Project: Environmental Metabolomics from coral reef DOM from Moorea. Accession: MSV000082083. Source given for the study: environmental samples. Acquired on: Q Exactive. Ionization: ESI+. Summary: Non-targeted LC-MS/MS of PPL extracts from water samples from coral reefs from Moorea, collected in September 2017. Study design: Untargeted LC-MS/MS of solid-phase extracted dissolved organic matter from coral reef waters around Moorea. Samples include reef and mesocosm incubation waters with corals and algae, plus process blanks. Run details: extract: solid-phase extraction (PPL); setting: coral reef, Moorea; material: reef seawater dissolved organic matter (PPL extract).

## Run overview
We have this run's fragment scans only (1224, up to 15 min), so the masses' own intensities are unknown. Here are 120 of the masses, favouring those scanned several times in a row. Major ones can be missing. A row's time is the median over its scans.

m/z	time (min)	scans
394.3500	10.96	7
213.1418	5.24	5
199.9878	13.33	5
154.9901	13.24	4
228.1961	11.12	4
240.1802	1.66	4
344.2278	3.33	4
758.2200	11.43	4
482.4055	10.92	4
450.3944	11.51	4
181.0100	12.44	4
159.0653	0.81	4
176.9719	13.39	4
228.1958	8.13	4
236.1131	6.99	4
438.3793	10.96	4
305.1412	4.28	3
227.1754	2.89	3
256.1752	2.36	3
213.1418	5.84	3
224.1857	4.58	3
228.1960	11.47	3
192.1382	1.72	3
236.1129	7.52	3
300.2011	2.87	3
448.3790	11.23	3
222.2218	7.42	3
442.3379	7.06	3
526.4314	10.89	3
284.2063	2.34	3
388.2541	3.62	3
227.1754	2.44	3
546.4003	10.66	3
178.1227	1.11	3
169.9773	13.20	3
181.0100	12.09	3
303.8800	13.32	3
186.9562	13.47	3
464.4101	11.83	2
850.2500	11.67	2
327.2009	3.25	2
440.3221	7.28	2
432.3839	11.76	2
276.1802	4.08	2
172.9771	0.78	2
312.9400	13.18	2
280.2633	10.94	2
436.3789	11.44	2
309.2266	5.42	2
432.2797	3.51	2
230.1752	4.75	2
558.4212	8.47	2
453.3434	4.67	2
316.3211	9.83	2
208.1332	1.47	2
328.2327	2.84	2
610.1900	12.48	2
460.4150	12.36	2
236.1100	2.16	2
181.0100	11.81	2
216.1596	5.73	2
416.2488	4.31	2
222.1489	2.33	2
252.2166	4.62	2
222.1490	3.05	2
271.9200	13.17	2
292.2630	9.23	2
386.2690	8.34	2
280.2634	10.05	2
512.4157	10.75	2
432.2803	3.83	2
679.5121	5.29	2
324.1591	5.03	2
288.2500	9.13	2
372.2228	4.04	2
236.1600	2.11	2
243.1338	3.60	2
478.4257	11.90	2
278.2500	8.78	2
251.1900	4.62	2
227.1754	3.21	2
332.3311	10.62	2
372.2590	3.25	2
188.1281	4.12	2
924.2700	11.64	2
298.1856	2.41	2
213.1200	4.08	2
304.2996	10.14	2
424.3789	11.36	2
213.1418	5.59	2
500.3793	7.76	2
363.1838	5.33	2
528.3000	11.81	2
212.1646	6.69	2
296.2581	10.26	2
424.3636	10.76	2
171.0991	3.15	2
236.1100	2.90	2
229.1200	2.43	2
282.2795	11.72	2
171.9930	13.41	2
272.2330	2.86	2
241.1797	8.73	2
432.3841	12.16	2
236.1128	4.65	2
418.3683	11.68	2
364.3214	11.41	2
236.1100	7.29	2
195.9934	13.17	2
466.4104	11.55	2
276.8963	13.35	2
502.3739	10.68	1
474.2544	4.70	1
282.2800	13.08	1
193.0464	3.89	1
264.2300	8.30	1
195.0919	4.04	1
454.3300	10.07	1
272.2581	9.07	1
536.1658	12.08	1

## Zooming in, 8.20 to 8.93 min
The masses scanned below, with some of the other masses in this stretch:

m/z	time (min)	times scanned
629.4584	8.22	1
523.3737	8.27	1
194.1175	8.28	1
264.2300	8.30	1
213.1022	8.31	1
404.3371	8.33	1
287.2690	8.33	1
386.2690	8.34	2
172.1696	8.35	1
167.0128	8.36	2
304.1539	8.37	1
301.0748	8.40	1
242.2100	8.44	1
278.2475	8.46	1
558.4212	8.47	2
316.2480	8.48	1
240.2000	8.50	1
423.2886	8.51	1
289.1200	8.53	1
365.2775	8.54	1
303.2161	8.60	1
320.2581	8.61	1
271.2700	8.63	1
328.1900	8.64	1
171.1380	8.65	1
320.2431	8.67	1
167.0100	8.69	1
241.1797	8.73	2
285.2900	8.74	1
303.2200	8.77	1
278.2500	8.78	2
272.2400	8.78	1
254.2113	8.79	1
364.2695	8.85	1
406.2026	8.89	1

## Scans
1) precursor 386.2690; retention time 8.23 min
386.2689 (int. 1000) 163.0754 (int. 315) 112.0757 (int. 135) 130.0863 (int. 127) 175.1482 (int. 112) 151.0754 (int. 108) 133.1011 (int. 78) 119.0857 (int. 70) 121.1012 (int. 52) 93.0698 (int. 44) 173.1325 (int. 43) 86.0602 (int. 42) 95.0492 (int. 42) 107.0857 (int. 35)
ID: Ion C24H36NO3+, likely [M+H]+ of C24H35NO3; structure open. Estimated probability 0.81.

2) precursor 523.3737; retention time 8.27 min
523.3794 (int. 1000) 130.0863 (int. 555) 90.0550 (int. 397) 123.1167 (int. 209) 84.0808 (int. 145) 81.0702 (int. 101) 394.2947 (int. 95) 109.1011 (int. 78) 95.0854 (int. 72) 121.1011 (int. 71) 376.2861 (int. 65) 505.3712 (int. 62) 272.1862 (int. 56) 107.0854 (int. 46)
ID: Fragments with one fitting formula: 130.0863 C6H12NO2+, 123.1167 C9H15+, 90.0550 C3H8NO2+, 84.0808 C5H10N+, 81.0702 C6H9+. Ranked ion formulas (unconfirmed): C29H51N2O6+ 0.65. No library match.

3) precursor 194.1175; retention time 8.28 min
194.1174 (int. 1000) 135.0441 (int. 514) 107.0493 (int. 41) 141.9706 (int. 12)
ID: Fragment formulas: 135.0441 C8H7O2+, 107.0493 C7H7O+. Ion formula C11H16NO2+; adduct and structure open. Estimated probability 0.99.

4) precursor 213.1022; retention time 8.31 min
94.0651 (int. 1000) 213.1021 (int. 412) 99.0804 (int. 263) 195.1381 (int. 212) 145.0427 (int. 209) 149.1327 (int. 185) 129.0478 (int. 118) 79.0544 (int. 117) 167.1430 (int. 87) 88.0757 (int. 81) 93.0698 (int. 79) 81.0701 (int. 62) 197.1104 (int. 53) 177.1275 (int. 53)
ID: 1,3-Diphenylurea, O=C(Nc1ccccc1)Nc1ccccc1; C13H12N2O, [M+H]+. No standard was run. Estimated probability 0.95. Likely class: Benzene and substituted derivatives.
Structure candidates for C13H12N2O [M+H]+, most likely first:
- 1,3-Diphenylurea, O=C(Nc1ccccc1)Nc1ccccc1, p=0.95
- other, p=0.05

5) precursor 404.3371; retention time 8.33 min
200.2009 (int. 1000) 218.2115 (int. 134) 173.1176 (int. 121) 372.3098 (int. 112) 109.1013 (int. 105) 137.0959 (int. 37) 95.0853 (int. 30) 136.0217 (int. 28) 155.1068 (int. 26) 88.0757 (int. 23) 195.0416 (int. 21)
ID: Best ion formula, uncertain: C22H46NO5+. Estimated probability 0.81.

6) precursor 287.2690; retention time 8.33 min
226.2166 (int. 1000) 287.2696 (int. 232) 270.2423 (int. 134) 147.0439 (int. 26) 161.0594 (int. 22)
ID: Ion C16H35N2O2+, likely [M+H]+ of C16H34N2O2; structure open. Estimated probability 0.97.
Structure candidates for C16H34N2O2 [M+H]+, most likely first:
- N-[2-(2-hydroxyethylamino)ethyl]dodecanamide, CCCCCCCCCCCC(=O)NCCNCCO, p=0.47
- N-(2-aminoethyl)-N-(2-hydroxyethyl)dodecanamide, CCCCCCCCCCCC(=O)N(CCN)CCO, p=0.05
- other, p=0.48

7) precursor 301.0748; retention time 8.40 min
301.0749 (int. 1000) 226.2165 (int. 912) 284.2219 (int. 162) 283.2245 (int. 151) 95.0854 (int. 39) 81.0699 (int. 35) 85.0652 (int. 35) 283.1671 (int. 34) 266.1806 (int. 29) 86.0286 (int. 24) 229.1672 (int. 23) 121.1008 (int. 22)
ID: Best ion formula, uncertain: C18H15NaOP+. Another ion of the same compound would help confirm this.

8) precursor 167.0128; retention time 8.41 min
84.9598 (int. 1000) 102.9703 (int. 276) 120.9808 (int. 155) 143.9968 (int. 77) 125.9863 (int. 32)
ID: Reads as inorganic or metal-containing ion. Estimated probability 0.80.

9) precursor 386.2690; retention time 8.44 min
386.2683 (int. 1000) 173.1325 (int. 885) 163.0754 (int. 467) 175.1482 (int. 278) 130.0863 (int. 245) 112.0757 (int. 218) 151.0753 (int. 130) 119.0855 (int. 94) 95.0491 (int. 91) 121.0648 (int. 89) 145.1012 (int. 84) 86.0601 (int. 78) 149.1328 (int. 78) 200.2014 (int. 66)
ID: Ion C24H36NO3+, likely [M+H]+ of C24H35NO3; structure open. Estimated probability 0.85.

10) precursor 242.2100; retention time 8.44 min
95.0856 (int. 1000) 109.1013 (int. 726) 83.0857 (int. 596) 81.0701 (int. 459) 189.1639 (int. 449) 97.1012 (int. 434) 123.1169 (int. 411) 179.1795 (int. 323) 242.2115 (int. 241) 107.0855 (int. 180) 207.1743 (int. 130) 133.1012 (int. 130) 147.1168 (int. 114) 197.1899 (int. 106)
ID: Ion formula C14H28NO2+; adduct and structure open. Estimated probability 1.00.

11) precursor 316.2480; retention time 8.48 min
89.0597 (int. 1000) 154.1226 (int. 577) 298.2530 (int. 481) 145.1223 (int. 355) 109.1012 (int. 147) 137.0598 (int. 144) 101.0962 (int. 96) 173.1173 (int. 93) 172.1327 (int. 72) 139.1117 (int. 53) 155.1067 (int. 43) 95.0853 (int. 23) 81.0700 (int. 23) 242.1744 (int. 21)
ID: Ion formula C17H34NO4+; adduct and structure open. Estimated probability 0.94.

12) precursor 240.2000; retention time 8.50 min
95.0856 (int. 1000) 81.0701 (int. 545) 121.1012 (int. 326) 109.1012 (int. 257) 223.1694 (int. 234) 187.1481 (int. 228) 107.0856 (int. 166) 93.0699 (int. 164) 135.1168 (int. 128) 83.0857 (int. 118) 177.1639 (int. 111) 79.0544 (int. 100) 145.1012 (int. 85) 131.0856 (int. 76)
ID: No formula scored well. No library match.

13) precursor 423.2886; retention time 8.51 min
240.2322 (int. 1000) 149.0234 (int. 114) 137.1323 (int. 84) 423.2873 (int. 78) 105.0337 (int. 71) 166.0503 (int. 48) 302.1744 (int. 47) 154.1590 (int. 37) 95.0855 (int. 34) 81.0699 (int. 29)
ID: Fragments: 240.2322 C15H30NO+, 149.0234 C8H5O3+. Tentatively CCCCCCCCCCCC(=O)NCCC[N+](C)(C)CC(O)CS(=O)(=O)[O-] or a related isomer (C20H42N2O5S, [M+H]+). Estimated probability 0.57. Likely class: Fatty Acyls.

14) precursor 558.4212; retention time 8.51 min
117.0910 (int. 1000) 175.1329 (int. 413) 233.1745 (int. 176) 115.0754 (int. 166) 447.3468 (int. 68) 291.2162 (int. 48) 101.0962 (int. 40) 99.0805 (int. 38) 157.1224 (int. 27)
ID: [M+NH4]+ of C27H56O10; best candidate, uncertain: PPG (9), CC(O)COC(C)COC(C)COC(C)COC(C)COC(C)COC(C)COC(C)COC(C)CO. Estimated probability 0.67. Likely class: Organooxygen compounds.
Structure candidates for C27H56O10 [M+NH4]+, most likely first:
- PPG (9), CC(O)COC(C)COC(C)COC(C)COC(C)COC(C)COC(C)COC(C)COC(C)CO, p=0.67
- other, p=0.33

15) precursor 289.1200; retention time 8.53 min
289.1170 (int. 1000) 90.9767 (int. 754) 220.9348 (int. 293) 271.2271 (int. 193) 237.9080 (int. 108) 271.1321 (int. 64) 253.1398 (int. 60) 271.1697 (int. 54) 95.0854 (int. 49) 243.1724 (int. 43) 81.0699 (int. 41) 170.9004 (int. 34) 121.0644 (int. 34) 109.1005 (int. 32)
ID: Fragments with one fitting formula: 95.0854 C7H11+, 81.0699 C6H9+. No formula scored well. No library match.

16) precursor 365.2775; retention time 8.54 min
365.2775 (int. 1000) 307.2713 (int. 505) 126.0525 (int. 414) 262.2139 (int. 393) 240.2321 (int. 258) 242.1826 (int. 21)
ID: Assigned product ions: 307.2713 C17H36N2NaO+, 262.2139 C15H29NNaO+, 240.2321 C15H30NO+, 126.0525 C4H9NNaO2+. [M+Na]+ of C19H38N2O3: Lauramidopropyl betaine, CCCCCCCCCCCC(=O)NCCC[N+](C)(C)CC(=O)[O-], or an isomer much like it. Estimated probability 0.94. Likely class: Carboxylic acids and derivatives.

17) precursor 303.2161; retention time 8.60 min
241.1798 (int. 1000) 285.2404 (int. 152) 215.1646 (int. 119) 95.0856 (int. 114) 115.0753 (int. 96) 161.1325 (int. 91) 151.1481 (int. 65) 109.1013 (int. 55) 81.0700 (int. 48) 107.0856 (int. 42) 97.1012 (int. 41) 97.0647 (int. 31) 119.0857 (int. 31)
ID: Assigned product ions: 241.1798 C14H25O3+, 215.1646 C12H23O3+. Best ion formula, uncertain: C16H31O5+. Estimated probability 0.75.

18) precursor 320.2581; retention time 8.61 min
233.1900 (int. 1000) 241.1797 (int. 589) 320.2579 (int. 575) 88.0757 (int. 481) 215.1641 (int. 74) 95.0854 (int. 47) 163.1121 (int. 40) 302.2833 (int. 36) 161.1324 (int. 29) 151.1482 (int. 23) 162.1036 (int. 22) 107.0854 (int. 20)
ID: Peaks explained: 233.1900 C16H25O+, 95.0854 C7H11+, 88.0757 C4H10NO+. Ion C20H34NO2+, likely [M+H]+ of C20H33NO2; structure open. Estimated probability 0.94. Likely class: Benzene and substituted derivatives.
Structure candidates for C20H33NO2 [M+H]+, most likely first:
- Cc1cc(C(C)(C)CC(C)(C)C)cc(CN2CCOCC2)c1O, p=0.12
- other, p=0.88

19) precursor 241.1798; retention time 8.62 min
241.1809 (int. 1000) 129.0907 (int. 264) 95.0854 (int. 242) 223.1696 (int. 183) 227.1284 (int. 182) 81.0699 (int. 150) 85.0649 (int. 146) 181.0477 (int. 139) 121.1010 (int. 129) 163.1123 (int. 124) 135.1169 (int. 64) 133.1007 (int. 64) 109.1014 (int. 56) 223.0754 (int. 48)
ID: Ion formula C14H25O3+; adduct and structure open. Estimated probability 0.97.

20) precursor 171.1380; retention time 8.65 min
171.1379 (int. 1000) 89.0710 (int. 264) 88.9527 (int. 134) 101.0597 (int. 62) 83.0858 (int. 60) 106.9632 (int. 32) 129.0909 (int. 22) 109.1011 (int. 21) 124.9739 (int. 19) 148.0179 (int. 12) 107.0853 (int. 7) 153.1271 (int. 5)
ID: Ion C10H19O2+, likely [M+H]+ of C10H18O2; structure open.

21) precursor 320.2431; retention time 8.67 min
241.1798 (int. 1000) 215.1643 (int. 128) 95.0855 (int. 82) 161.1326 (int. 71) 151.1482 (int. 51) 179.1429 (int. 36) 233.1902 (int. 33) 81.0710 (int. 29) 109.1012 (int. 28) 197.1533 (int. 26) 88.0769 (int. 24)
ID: Ion C16H34NO5+, likely [M+NH4]+ of C16H30O5; structure open. Estimated probability 0.97.

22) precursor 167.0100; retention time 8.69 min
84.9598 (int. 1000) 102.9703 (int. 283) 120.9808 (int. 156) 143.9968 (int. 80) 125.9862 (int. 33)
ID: Reads as calcium adduct ion (CaC3H8N2O2Na+). Estimated probability 0.86.

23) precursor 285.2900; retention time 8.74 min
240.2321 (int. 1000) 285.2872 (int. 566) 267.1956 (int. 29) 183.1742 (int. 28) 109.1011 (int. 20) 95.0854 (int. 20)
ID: Neutral losses: C2H7N to 240.2321. [M+H]+ of C17H36N2O; probably N-[3-(Dimethylamino)propyl]dodecanamide, CCCCCCCCCCCC(=O)NCCCN(C)C or a near isomer. Estimated probability 0.88. Likely class: Fatty Acyls.

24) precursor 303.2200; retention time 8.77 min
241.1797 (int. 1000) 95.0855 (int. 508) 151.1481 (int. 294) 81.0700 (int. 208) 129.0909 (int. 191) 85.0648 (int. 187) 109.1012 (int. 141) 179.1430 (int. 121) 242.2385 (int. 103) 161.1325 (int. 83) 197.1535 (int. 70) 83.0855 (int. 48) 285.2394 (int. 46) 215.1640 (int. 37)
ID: Fragments with one fitting formula: 151.1481 C11H19+, 109.1012 C8H13+, 95.0855 C7H11+, 85.0648 C5H9O+, 81.0700 C6H9+. No formula scored well. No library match.

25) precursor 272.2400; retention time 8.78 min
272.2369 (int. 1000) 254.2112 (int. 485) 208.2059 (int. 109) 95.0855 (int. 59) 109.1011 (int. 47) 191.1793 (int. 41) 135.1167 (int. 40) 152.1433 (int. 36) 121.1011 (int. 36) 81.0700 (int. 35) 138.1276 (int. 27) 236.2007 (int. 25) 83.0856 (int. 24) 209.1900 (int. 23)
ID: No formula scored well. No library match.

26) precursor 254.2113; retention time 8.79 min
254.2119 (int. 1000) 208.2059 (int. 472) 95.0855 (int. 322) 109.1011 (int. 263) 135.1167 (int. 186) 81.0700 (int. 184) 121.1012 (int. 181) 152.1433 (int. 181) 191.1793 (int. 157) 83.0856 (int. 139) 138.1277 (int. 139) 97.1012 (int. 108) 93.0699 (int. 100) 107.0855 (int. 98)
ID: Assigned product ions: 208.2059 C14H26N+, 95.0855 C7H11+. Ion formula C15H28NO2+; adduct and structure open. Estimated probability 0.99.

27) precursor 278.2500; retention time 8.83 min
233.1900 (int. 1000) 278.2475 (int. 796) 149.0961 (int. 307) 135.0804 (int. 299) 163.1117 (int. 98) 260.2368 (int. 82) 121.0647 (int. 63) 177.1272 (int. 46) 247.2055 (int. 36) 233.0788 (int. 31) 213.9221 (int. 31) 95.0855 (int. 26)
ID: Best ion formula, uncertain: C18H32NO+. Estimated probability 0.79.

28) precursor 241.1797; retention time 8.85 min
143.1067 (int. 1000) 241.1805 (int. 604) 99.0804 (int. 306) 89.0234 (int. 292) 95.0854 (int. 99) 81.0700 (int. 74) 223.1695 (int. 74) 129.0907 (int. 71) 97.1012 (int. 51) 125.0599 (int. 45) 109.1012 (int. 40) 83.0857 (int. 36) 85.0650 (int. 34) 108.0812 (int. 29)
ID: Ion formula C14H25O3+; adduct and structure open. Estimated probability 0.99.

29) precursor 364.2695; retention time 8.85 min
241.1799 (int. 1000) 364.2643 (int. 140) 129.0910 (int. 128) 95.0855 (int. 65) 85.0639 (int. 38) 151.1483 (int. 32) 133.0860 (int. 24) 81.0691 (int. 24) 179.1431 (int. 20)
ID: Ion C18H38NO6+, likely [M+NH4]+ of C18H34O6; structure open. Much of the strong signal is not assigned to this ion.

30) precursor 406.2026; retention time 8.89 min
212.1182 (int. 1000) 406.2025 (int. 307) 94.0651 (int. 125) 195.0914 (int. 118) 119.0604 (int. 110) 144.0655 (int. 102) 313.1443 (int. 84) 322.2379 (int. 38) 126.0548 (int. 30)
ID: Fragment formulas: 212.1182 C13H14N3+, 195.0914 C13H11N2+, 119.0604 C7H7N2+, 94.0651 C6H8N+. Ion formula C26H24N5+; adduct and structure open. Estimated probability 0.98. Likely class: Benzene and substituted derivatives.

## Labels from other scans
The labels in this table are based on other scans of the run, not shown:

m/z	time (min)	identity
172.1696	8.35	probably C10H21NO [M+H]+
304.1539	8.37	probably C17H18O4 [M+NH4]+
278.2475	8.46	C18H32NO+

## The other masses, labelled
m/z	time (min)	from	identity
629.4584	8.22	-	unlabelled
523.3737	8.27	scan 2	unlabelled
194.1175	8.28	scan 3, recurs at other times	C11H16NO2+ (perhaps background, or a peak's tail)
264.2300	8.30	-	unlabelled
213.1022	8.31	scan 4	1,3-Diphenylurea, C13H12N2O [M+H]+, usually a lab contaminant
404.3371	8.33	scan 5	tentatively C22H46NO5+
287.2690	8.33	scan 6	probably C16H34N2O2 [M+H]+
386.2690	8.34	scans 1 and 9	probably C24H35NO3 [M+H]+
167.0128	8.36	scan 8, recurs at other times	probably an inorganic or metal-containing ion (perhaps background, or a peak's tail)
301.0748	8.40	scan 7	tentatively C18H15NaOP+
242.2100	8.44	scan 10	C14H28NO2+
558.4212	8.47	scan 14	tentatively PPG (9), C27H56O10 [M+NH4]+, usually a lab contaminant
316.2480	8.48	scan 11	C17H34NO4+
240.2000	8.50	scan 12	unlabelled
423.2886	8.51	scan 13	tentatively CCCCCCCCCCCC(=O)NCCC[N+](C)(C)CC(O)CS(=O)(=O)[O-] or an isomer, C20H42N2O5S [M+H]+, usually a lab contaminant
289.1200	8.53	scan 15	unlabelled
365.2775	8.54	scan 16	Lauramidopropyl betaine or an isomer, C19H38N2O3 [M+Na]+, usually a lab contaminant
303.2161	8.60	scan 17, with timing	probably [M+H]+ of the molecule that gives 320.2431 (C16H30O5)
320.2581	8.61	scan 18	probably C20H33NO2 [M+H]+
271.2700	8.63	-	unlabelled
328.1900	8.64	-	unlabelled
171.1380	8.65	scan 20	probably C10H18O2 [M+H]+
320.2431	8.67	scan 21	probably C16H30O5 [M+NH4]+
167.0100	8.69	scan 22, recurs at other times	probably a calcium adduct ion (perhaps background, or a peak's tail)
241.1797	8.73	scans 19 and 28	C14H25O3+
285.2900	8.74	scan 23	likely N-[3-(Dimethylamino)propyl]dodecanamide or an isomer, C17H36N2O [M+H]+, usually a lab contaminant
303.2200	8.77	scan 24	unlabelled
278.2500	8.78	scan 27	tentatively C18H32NO+
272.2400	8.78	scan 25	unlabelled
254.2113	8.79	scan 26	C15H28NO2+
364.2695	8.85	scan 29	probably C18H34O6 [M+NH4]+ (the spectrum may be mixed)
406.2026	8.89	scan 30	C26H24N5+

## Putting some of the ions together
- At 8.67 min, 2 masses probably come from one molecule, C16H30O5: 320.2431 [M+NH4]+ and 303.2161 [M+H]+.